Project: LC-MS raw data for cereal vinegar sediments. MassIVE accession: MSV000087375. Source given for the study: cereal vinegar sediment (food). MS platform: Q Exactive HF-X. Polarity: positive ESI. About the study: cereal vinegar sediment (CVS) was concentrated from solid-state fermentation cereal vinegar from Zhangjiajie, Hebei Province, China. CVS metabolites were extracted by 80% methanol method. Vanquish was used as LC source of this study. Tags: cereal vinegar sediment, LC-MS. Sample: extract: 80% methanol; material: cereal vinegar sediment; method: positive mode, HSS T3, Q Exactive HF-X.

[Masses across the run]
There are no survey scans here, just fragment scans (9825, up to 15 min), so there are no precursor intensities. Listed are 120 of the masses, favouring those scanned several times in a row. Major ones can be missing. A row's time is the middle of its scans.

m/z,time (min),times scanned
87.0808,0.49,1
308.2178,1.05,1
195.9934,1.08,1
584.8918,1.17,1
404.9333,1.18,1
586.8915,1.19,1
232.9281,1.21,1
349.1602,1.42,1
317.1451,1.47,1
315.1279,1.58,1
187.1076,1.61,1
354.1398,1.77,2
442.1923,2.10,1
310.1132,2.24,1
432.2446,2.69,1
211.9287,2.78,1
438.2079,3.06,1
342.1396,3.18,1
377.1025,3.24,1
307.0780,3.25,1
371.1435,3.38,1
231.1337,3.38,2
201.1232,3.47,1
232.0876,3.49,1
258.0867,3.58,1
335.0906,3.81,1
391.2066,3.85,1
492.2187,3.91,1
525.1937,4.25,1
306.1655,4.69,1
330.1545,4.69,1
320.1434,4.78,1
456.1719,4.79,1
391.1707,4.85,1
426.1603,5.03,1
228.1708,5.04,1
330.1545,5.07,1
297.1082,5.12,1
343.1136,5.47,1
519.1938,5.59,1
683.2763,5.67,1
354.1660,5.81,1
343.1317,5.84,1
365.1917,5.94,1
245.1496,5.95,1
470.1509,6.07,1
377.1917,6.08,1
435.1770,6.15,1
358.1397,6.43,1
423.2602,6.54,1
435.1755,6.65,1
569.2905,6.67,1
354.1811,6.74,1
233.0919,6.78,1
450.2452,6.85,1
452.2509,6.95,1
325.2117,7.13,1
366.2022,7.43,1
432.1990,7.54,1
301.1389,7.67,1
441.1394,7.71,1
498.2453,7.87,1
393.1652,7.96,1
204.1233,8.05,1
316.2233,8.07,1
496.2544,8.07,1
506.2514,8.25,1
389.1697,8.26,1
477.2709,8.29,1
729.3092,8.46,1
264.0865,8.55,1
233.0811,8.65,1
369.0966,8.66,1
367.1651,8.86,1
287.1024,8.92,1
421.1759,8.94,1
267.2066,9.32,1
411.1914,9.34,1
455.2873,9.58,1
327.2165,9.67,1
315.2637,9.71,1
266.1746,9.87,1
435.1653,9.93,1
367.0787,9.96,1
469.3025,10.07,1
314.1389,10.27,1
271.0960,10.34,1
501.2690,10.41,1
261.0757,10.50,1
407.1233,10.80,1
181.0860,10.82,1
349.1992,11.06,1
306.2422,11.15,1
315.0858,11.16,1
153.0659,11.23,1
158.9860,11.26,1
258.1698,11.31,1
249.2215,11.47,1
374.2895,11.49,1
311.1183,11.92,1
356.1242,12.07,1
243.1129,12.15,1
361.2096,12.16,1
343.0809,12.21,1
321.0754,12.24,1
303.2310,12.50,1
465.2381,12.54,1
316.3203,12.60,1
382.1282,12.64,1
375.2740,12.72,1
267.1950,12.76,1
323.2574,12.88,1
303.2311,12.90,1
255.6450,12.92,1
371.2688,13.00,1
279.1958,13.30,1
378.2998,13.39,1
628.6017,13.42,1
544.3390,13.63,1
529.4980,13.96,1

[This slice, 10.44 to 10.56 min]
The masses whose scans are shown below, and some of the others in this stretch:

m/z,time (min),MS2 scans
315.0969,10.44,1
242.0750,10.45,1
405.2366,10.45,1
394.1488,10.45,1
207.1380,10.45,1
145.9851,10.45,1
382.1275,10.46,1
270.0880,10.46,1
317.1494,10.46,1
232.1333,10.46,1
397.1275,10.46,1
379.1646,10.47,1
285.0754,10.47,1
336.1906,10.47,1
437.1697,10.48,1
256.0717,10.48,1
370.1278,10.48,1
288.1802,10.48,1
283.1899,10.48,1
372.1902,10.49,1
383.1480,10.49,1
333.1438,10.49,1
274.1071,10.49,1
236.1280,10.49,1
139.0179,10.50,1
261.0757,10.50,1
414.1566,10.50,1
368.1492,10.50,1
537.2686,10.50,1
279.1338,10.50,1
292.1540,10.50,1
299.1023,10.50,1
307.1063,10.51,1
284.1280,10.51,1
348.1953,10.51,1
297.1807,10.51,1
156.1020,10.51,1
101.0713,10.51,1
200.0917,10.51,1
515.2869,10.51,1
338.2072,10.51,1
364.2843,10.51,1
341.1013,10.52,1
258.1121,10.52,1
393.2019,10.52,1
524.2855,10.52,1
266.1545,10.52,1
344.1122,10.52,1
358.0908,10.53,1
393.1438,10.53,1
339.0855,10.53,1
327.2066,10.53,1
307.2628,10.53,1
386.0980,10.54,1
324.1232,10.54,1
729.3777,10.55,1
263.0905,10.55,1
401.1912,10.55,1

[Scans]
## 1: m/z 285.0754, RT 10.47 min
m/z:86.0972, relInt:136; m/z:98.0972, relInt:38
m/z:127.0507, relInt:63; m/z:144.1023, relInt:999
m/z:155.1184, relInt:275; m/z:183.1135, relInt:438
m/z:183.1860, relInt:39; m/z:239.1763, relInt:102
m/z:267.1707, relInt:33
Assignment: By mass alone: 144.1023 C7H14NO2+, 127.0507 C5H7N2O2+, 86.0972 C5H12N+.

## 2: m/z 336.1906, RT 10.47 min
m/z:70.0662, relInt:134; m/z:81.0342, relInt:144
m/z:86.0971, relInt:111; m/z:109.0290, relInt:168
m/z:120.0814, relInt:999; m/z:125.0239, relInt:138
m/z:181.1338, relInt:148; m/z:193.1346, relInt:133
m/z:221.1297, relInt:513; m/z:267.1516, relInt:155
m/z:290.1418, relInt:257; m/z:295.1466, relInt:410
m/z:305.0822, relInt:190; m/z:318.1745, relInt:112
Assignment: By mass alone: 125.0239 C6H5O3+, 120.0814 C8H10N+, 109.0290 C6H5O2+, 86.0971 C5H12N+, 81.0342 C5H5O+. Commonly read as 120.0814 (phenylalanine immonium), though other structures fit.

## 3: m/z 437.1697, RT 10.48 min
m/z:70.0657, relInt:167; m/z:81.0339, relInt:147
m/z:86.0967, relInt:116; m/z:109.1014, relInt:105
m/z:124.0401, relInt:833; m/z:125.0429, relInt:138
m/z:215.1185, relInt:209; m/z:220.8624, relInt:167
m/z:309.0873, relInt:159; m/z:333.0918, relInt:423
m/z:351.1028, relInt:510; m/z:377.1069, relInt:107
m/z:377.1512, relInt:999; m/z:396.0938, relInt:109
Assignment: Neutral losses: C2H4O2 to 377.1512. By mass alone: 124.0401 C6H6NO2+, 109.1014 C8H13+, 86.0967 C5H12N+, 81.0339 C5H5O+, 70.0657 C4H8N+. Commonly read as 70.0657 (proline immonium), though other structures fit. Candidate ion formulas, none certain: C24H25N2O6+ 0.18.

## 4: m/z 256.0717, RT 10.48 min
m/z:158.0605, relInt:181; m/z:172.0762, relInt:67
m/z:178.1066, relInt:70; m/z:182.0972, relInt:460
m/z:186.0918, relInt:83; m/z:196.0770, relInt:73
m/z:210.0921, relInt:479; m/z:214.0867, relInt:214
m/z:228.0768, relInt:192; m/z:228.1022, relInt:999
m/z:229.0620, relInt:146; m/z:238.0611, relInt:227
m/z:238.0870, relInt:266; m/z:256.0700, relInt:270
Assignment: Neutral losses: H2O to 238.0611, HCN to 229.0620, CO to 228.0768.

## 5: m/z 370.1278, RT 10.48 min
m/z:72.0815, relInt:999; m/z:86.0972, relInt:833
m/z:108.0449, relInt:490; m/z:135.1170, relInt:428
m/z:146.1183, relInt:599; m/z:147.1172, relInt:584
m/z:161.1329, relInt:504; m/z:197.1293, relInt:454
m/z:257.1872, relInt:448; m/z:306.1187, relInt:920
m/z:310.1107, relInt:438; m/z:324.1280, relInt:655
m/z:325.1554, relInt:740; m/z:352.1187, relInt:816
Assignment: Neutral losses: H2O to 352.1187. By mass alone: 161.1329 C12H17+, 147.1172 C11H15+, 146.1183 C7H16NO2+, 135.1170 C10H15+, 108.0449 C6H6NO+, 86.0972 C5H12N+, 72.0815 C4H10N+. Commonly read as 86.0972 (leucine or isoleucine immonium), though other structures fit. Candidate ion formulas, none certain: C12H24N3O8S+ 0.49.

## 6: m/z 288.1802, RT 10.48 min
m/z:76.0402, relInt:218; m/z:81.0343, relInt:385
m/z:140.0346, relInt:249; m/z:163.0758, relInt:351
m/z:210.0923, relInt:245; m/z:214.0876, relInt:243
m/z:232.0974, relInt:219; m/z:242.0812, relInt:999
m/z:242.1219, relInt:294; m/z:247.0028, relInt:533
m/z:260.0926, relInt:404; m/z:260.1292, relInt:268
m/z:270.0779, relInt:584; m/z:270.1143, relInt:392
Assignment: By mass alone: 81.0343 C5H5O+, 76.0402 C2H6NO2+.

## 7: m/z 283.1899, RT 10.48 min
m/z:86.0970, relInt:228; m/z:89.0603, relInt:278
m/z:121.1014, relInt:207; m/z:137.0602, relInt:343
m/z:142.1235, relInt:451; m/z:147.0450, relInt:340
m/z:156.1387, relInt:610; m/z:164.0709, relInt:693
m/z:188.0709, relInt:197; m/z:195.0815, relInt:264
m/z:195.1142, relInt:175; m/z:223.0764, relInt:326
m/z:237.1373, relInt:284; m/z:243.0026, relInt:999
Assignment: By mass alone: 121.1014 C9H13+, 89.0603 C4H9O2+, 86.0970 C5H12N+. Commonly read as 89.0603 (polyethylene glycol unit), 86.0970 (leucine or isoleucine immonium), though other structures fit.

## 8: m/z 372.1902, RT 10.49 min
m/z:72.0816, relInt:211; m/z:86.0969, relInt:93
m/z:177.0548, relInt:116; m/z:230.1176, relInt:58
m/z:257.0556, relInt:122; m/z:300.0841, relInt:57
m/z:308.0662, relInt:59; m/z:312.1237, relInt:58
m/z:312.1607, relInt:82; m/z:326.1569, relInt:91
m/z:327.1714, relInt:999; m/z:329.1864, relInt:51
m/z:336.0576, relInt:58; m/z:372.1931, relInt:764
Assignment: Neutral losses: CH3NO to 327.1714. By mass alone: 86.0969 C5H12N+, 72.0816 C4H10N+. Candidate ion formulas, none certain: C20H26N3O4+ 0.12.

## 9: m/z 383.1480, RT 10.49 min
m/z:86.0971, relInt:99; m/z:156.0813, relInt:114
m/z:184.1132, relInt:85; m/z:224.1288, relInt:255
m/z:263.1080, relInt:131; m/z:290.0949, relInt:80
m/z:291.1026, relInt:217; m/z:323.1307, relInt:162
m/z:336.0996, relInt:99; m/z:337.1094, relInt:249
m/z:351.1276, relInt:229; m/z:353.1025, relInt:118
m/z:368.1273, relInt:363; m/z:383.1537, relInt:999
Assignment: Likely metal adduct ion.

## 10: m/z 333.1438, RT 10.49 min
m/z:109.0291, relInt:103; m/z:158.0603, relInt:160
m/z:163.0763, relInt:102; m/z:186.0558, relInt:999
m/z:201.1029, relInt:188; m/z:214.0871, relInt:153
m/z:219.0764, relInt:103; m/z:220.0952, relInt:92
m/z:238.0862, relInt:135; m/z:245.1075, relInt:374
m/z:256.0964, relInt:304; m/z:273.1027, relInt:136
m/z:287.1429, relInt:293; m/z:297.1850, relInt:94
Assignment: Neutral losses: C5H8O4 to 201.1029. By mass alone: 109.0291 C6H5O2+.

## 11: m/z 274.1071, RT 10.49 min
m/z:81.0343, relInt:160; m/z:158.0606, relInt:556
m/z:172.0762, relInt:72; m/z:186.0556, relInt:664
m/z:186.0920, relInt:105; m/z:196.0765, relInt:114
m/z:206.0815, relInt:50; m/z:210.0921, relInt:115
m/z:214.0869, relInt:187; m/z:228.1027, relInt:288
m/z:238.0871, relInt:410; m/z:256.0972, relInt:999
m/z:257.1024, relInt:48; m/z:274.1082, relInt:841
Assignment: The ion is C15H16NO4+.
Peak assignments: 81.0343 = C5H5O+; 158.0606 = C10H8NO+; 172.0762 = C11H10NO+; 186.0556 = C11H8NO2+; 186.0920 = C12H12NO+; 196.0765 = C13H10NO+; 206.0815 = C11H12NO3+; 210.0921 = C14H12NO+; 214.0869 = C13H12NO2+; 228.1027 = C14H14NO2+; 238.0871 = C15H12NO2+; 256.0972 = C15H14NO3+; 274.1082 = C15H16NO4+ precursor

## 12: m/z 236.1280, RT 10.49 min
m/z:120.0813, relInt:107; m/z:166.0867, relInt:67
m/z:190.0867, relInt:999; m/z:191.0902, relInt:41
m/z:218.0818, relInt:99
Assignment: The ion is C13H18NO3+.
Peak assignments: 120.0813 = C8H10N+; 166.0867 = C9H12NO2+; 190.0867 = C11H12NO2+

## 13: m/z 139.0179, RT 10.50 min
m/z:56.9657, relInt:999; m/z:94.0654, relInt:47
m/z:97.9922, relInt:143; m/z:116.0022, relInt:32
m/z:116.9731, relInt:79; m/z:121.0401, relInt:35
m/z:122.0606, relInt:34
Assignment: Likely calcium adduct ion: CaC4H7N2O+.

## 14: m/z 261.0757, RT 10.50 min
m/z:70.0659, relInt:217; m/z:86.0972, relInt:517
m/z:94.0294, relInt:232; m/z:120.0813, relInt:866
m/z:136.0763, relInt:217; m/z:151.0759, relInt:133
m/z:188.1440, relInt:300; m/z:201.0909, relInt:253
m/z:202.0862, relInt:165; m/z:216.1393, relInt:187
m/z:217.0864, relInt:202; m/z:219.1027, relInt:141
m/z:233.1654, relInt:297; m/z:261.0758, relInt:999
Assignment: Neutral losses: CO2 to 217.0864. By mass alone: 94.0294 C5H4NO+, 86.0972 C5H12N+, 70.0659 C4H8N+. Commonly read as 86.0972 (leucine or isoleucine immonium), 70.0659 (proline immonium), though other structures fit.

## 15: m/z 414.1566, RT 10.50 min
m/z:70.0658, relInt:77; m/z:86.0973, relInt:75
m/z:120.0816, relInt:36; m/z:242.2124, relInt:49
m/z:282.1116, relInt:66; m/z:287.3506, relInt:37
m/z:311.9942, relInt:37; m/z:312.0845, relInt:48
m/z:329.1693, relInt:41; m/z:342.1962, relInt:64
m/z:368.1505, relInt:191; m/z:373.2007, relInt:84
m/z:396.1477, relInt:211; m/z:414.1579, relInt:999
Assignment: Neutral losses: H2O to 396.1477. By mass alone: 120.0816 C8H10N+, 86.0973 C5H12N+, 70.0658 C4H8N+. Commonly read as 120.0816 (phenylalanine immonium), 86.0973 (leucine or isoleucine immonium), 70.0658 (proline immonium), though other structures fit.

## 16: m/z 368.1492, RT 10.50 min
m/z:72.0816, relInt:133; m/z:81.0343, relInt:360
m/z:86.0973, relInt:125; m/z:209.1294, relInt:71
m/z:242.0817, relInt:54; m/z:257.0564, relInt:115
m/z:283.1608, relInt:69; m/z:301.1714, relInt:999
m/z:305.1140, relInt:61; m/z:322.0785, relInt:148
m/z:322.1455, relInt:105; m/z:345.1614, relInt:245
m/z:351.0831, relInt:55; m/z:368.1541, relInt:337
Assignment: Likely iron adduct ion: FeC15H31NO4Na+.

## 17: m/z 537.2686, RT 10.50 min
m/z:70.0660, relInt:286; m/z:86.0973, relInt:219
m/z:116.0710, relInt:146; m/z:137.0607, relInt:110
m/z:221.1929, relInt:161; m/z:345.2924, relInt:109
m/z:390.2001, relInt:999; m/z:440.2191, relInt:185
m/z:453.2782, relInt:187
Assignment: By mass alone: 137.0607 C8H9O2+, 116.0710 C5H10NO2+, 86.0973 C5H12N+, 70.0660 C4H8N+. Commonly read as 86.0973 (leucine or isoleucine immonium), 70.0660 (proline immonium), though other structures fit.

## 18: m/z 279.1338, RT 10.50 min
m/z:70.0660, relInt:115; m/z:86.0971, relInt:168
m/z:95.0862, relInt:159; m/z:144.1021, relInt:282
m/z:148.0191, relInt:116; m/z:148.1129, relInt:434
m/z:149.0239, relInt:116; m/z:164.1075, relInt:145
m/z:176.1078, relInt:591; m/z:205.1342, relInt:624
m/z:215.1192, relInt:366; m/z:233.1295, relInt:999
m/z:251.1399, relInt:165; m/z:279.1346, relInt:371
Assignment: Ion formula probably C14H19N2O4+.
Peak assignments: 70.0660 = C4H8N+; 86.0971 = C5H12N+; 95.0862 = C7H11+; 144.1021 = C7H14NO2+; 148.1129 = C10H14N+; 149.0239 = C8H5O3+; 164.1075 = C10H14NO+; 176.1078 = C11H14NO+; 205.1342 = C12H17N2O+; 215.1192 = C13H15N2O+; 233.1295 = C13H17N2O2+; 251.1399 = C13H19N2O3+; 279.1346 = C14H19N2O4+ precursor

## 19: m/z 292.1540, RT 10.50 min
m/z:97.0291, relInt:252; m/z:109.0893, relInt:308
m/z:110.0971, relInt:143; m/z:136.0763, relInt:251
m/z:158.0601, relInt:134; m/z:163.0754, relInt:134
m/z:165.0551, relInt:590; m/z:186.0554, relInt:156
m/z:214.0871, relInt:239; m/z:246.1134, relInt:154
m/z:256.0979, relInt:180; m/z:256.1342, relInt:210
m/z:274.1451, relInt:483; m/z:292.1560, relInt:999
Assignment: The ion is C16H22NO4+.
Peak assignments: 97.0291 = C5H5O2+; 110.0971 = C7H12N+; 136.0763 = C8H10NO+; 158.0601 = C10H8NO+; 163.0754 = C10H11O2+; 165.0551 = C9H9O3+; 214.0871 = C13H12NO2+; 246.1134 = C14H16NO3+; 256.1342 = C16H18NO2+; 274.1451 = C16H20NO3+; 292.1560 = C16H22NO4+ precursor

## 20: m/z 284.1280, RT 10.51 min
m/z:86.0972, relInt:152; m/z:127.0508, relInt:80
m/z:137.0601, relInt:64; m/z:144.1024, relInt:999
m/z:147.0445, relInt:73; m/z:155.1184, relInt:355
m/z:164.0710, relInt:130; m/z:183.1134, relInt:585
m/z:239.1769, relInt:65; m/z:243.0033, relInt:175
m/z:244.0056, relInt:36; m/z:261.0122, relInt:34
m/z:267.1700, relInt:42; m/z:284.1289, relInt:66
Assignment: The ion is C17H18NO3+. This ion alone may not settle the call.

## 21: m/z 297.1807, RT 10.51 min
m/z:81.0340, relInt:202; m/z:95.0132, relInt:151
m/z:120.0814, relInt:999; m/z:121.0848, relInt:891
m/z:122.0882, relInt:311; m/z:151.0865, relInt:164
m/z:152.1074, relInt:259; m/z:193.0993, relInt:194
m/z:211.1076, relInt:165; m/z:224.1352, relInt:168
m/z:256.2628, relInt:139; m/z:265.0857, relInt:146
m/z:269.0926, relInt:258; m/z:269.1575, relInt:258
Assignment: Ion formula probably C15H25N2O4+. This scan alone may not settle the call.

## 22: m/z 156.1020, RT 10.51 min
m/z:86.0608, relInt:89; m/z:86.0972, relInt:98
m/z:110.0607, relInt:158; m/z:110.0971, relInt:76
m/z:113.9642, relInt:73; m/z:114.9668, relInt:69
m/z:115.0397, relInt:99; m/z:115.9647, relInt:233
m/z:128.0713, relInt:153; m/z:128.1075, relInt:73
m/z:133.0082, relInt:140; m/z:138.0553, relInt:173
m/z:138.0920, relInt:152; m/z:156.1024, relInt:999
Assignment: Ion C8H14NO2+, likely [M+H]+ of C8H13NO2; structure open.
Peak assignments: 86.0608 = C4H8NO+; 86.0972 = C5H12N+; 110.0607 = C6H8NO+; 110.0971 = C7H12N+; 128.0713 = C6H10NO2+; 128.1075 = C7H14NO+; 138.0920 = C8H12NO+; 156.1024 = C8H14NO2+ precursor

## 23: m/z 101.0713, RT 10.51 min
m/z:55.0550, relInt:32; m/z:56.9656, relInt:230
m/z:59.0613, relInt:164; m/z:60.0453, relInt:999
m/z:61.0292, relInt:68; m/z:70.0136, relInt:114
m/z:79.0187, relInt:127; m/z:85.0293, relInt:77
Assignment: Ion formula probably C4H9N2O+. This scan alone may not settle the call.
Peak assignments: 59.0613 = C2H7N2+; 60.0453 = C2H6NO+

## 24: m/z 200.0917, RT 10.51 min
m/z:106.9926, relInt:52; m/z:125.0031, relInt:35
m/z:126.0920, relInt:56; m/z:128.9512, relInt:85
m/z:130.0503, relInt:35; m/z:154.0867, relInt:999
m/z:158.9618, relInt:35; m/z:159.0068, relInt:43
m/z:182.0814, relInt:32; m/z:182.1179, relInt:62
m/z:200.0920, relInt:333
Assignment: The ion is C9H14NO4+.
Peak assignments: 126.0920 = C7H12NO+; 154.0867 = C8H12NO2+; 200.0920 = C9H14NO4+ precursor

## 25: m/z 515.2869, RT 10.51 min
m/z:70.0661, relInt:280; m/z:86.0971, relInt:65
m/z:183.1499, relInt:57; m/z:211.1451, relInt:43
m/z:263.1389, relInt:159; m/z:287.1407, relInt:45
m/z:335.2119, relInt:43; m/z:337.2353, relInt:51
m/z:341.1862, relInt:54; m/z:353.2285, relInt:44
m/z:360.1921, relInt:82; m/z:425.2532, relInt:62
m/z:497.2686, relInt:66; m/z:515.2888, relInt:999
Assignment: By mass alone: 86.0971 C5H12N+, 70.0661 C4H8N+. Commonly read as 86.0971 (leucine or isoleucine immonium), 70.0661 (proline immonium), though other structures fit.

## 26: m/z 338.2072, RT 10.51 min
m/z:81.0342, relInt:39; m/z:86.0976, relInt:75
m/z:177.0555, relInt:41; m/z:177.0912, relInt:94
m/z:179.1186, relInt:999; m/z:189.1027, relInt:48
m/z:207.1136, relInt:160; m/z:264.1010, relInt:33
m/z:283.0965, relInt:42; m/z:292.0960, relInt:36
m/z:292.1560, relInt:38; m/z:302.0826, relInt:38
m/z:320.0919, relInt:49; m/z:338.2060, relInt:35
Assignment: Candidate ion formulas, none certain: C17H28N3O4+ 0.45.

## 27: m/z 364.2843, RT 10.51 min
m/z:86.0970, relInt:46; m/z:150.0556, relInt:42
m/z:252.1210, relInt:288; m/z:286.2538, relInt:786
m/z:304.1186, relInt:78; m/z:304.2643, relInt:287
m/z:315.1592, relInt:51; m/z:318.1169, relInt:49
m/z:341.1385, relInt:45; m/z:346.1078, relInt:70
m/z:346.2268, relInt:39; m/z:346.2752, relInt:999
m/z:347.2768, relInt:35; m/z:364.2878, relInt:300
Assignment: Ion C22H38NO3+, likely [M+H]+ of C22H37NO3; structure open.
Peak assignments: 86.0970 = C5H12N+; 150.0556 = C8H8NO2+; 286.2538 = C20H32N+; 304.2643 = C20H34NO+; 346.2752 = C22H36NO2+; 364.2878 = C22H38NO3+ precursor

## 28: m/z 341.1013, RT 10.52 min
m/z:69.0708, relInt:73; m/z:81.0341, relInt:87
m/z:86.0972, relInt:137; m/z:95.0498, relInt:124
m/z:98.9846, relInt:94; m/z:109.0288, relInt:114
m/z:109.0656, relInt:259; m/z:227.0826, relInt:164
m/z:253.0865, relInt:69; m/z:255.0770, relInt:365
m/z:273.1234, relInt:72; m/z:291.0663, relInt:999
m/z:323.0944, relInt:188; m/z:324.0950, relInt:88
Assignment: By mass alone: 109.0656 C7H9O+, 109.0288 C6H5O2+, 95.0498 C6H7O+, 86.0972 C5H12N+, 81.0341 C5H5O+, 69.0708 C5H9+.

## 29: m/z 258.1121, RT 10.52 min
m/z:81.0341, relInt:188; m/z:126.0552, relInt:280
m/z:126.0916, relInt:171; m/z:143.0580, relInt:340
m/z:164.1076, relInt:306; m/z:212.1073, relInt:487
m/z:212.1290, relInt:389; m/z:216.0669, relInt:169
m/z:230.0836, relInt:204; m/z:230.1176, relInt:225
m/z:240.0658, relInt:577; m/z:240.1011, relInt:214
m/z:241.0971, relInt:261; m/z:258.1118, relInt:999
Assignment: Ion formula probably C15H16NO3+.
Peak assignments: 81.0341 = C5H5O+; 126.0552 = C6H8NO2+; 126.0916 = C7H12NO+; 212.1073 = C14H14NO+; 216.0669 = C12H10NO3+; 230.1176 = C14H16NO2+; 258.1118 = C15H16NO3+ precursor

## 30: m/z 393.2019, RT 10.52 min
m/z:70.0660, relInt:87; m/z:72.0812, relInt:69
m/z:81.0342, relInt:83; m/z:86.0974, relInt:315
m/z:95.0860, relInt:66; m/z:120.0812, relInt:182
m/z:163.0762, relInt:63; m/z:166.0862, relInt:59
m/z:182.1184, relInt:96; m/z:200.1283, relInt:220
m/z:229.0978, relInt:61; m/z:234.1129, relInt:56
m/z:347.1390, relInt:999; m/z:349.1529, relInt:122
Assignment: Ion C20H29N2O6+, likely [M+H]+ of C20H28N2O6; structure open. This scan alone may not settle the call.
Peak assignments: 70.0660 = C4H8N+; 72.0812 = C4H10N+; 81.0342 = C5H5O+; 86.0974 = C5H12N+; 95.0860 = C7H11+; 120.0812 = C8H10N+; 163.0762 = C10H11O2+; 166.0862 = C9H12NO2+; 182.1184 = C10H16NO2+; 200.1283 = C10H18NO3+; 229.0978 = C13H13N2O2+; 234.1129 = C13H16NO3+; 347.1390 = C18H21NO6+•; 349.1529 = C18H23NO6+•

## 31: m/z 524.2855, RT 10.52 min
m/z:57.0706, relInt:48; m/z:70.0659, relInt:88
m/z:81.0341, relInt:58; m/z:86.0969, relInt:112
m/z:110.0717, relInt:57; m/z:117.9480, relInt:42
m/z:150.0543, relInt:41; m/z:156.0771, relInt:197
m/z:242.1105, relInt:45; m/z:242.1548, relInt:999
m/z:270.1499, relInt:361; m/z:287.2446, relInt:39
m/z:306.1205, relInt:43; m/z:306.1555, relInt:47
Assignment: By mass alone: 156.0771 C6H10N3O2+, 110.0717 C5H8N3+, 86.0969 C5H12N+, 81.0341 C5H5O+, 70.0659 C4H8N+.

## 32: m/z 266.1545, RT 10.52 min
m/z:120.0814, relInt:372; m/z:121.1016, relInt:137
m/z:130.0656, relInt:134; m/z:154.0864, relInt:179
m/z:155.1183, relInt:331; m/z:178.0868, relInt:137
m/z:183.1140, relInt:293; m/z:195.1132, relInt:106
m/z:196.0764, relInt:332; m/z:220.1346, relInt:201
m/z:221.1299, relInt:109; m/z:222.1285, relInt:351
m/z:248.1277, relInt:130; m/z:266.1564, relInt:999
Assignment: Candidate ion formulas, none certain: C18H20NO+ 0.53. The first would be C18H19NO as [M+H]+. Assuming C18H20NO+: peaks explained: 222.1285 C16H16N+, 196.0764 C13H10NO+, 130.0656 C9H8N+, 121.1016 C9H13+, 120.0814 C8H10N+.

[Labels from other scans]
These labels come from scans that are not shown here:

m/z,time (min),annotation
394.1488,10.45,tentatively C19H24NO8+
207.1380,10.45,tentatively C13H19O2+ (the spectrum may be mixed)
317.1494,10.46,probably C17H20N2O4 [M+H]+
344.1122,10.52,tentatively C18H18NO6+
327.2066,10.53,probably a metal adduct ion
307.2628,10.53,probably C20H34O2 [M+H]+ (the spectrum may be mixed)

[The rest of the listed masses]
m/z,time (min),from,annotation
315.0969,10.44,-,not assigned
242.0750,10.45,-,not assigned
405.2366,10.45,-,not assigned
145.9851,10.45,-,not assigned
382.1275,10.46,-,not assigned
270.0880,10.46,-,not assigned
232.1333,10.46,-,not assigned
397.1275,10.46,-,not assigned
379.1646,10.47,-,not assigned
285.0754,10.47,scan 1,not assigned
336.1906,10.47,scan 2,not assigned
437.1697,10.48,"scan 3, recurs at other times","not assigned (perhaps background, or a peak's tail)"
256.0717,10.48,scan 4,not assigned
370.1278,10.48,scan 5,not assigned
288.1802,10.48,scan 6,not assigned
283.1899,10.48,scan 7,not assigned
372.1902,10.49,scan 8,not assigned
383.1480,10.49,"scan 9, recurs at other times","probably a metal adduct ion (perhaps background, or a peak's tail)"
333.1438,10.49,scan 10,not assigned
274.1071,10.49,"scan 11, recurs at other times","C15H16NO4+ (perhaps background, or a peak's tail)"
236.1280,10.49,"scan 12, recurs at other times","C13H18NO3+ (perhaps background, or a peak's tail)"
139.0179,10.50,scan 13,probably a calcium adduct ion
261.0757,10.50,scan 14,not assigned
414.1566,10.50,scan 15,not assigned
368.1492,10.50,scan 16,probably an iron adduct ion
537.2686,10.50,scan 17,not assigned
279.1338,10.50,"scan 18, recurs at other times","tentatively C14H19N2O4+ (perhaps background, or a peak's tail)"
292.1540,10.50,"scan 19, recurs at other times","C16H22NO4+ (perhaps background, or a peak's tail)"
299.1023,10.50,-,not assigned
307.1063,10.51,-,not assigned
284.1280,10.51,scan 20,probably C17H18NO3+
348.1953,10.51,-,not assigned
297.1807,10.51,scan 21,tentatively C15H25N2O4+
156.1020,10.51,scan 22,probably C8H13NO2 [M+H]+
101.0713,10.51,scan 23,tentatively C4H9N2O+
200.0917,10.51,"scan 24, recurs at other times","C9H14NO4+ (perhaps background, or a peak's tail)"
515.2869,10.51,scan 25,not assigned
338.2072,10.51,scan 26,not assigned
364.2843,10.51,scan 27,probably C22H37NO3 [M+H]+
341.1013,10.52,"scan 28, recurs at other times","not assigned (perhaps background, or a peak's tail)"
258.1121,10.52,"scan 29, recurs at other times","tentatively C15H16NO3+ (perhaps background, or a peak's tail)"
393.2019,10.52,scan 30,probably C20H28N2O6 [M+H]+
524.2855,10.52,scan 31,not assigned
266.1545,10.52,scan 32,not assigned
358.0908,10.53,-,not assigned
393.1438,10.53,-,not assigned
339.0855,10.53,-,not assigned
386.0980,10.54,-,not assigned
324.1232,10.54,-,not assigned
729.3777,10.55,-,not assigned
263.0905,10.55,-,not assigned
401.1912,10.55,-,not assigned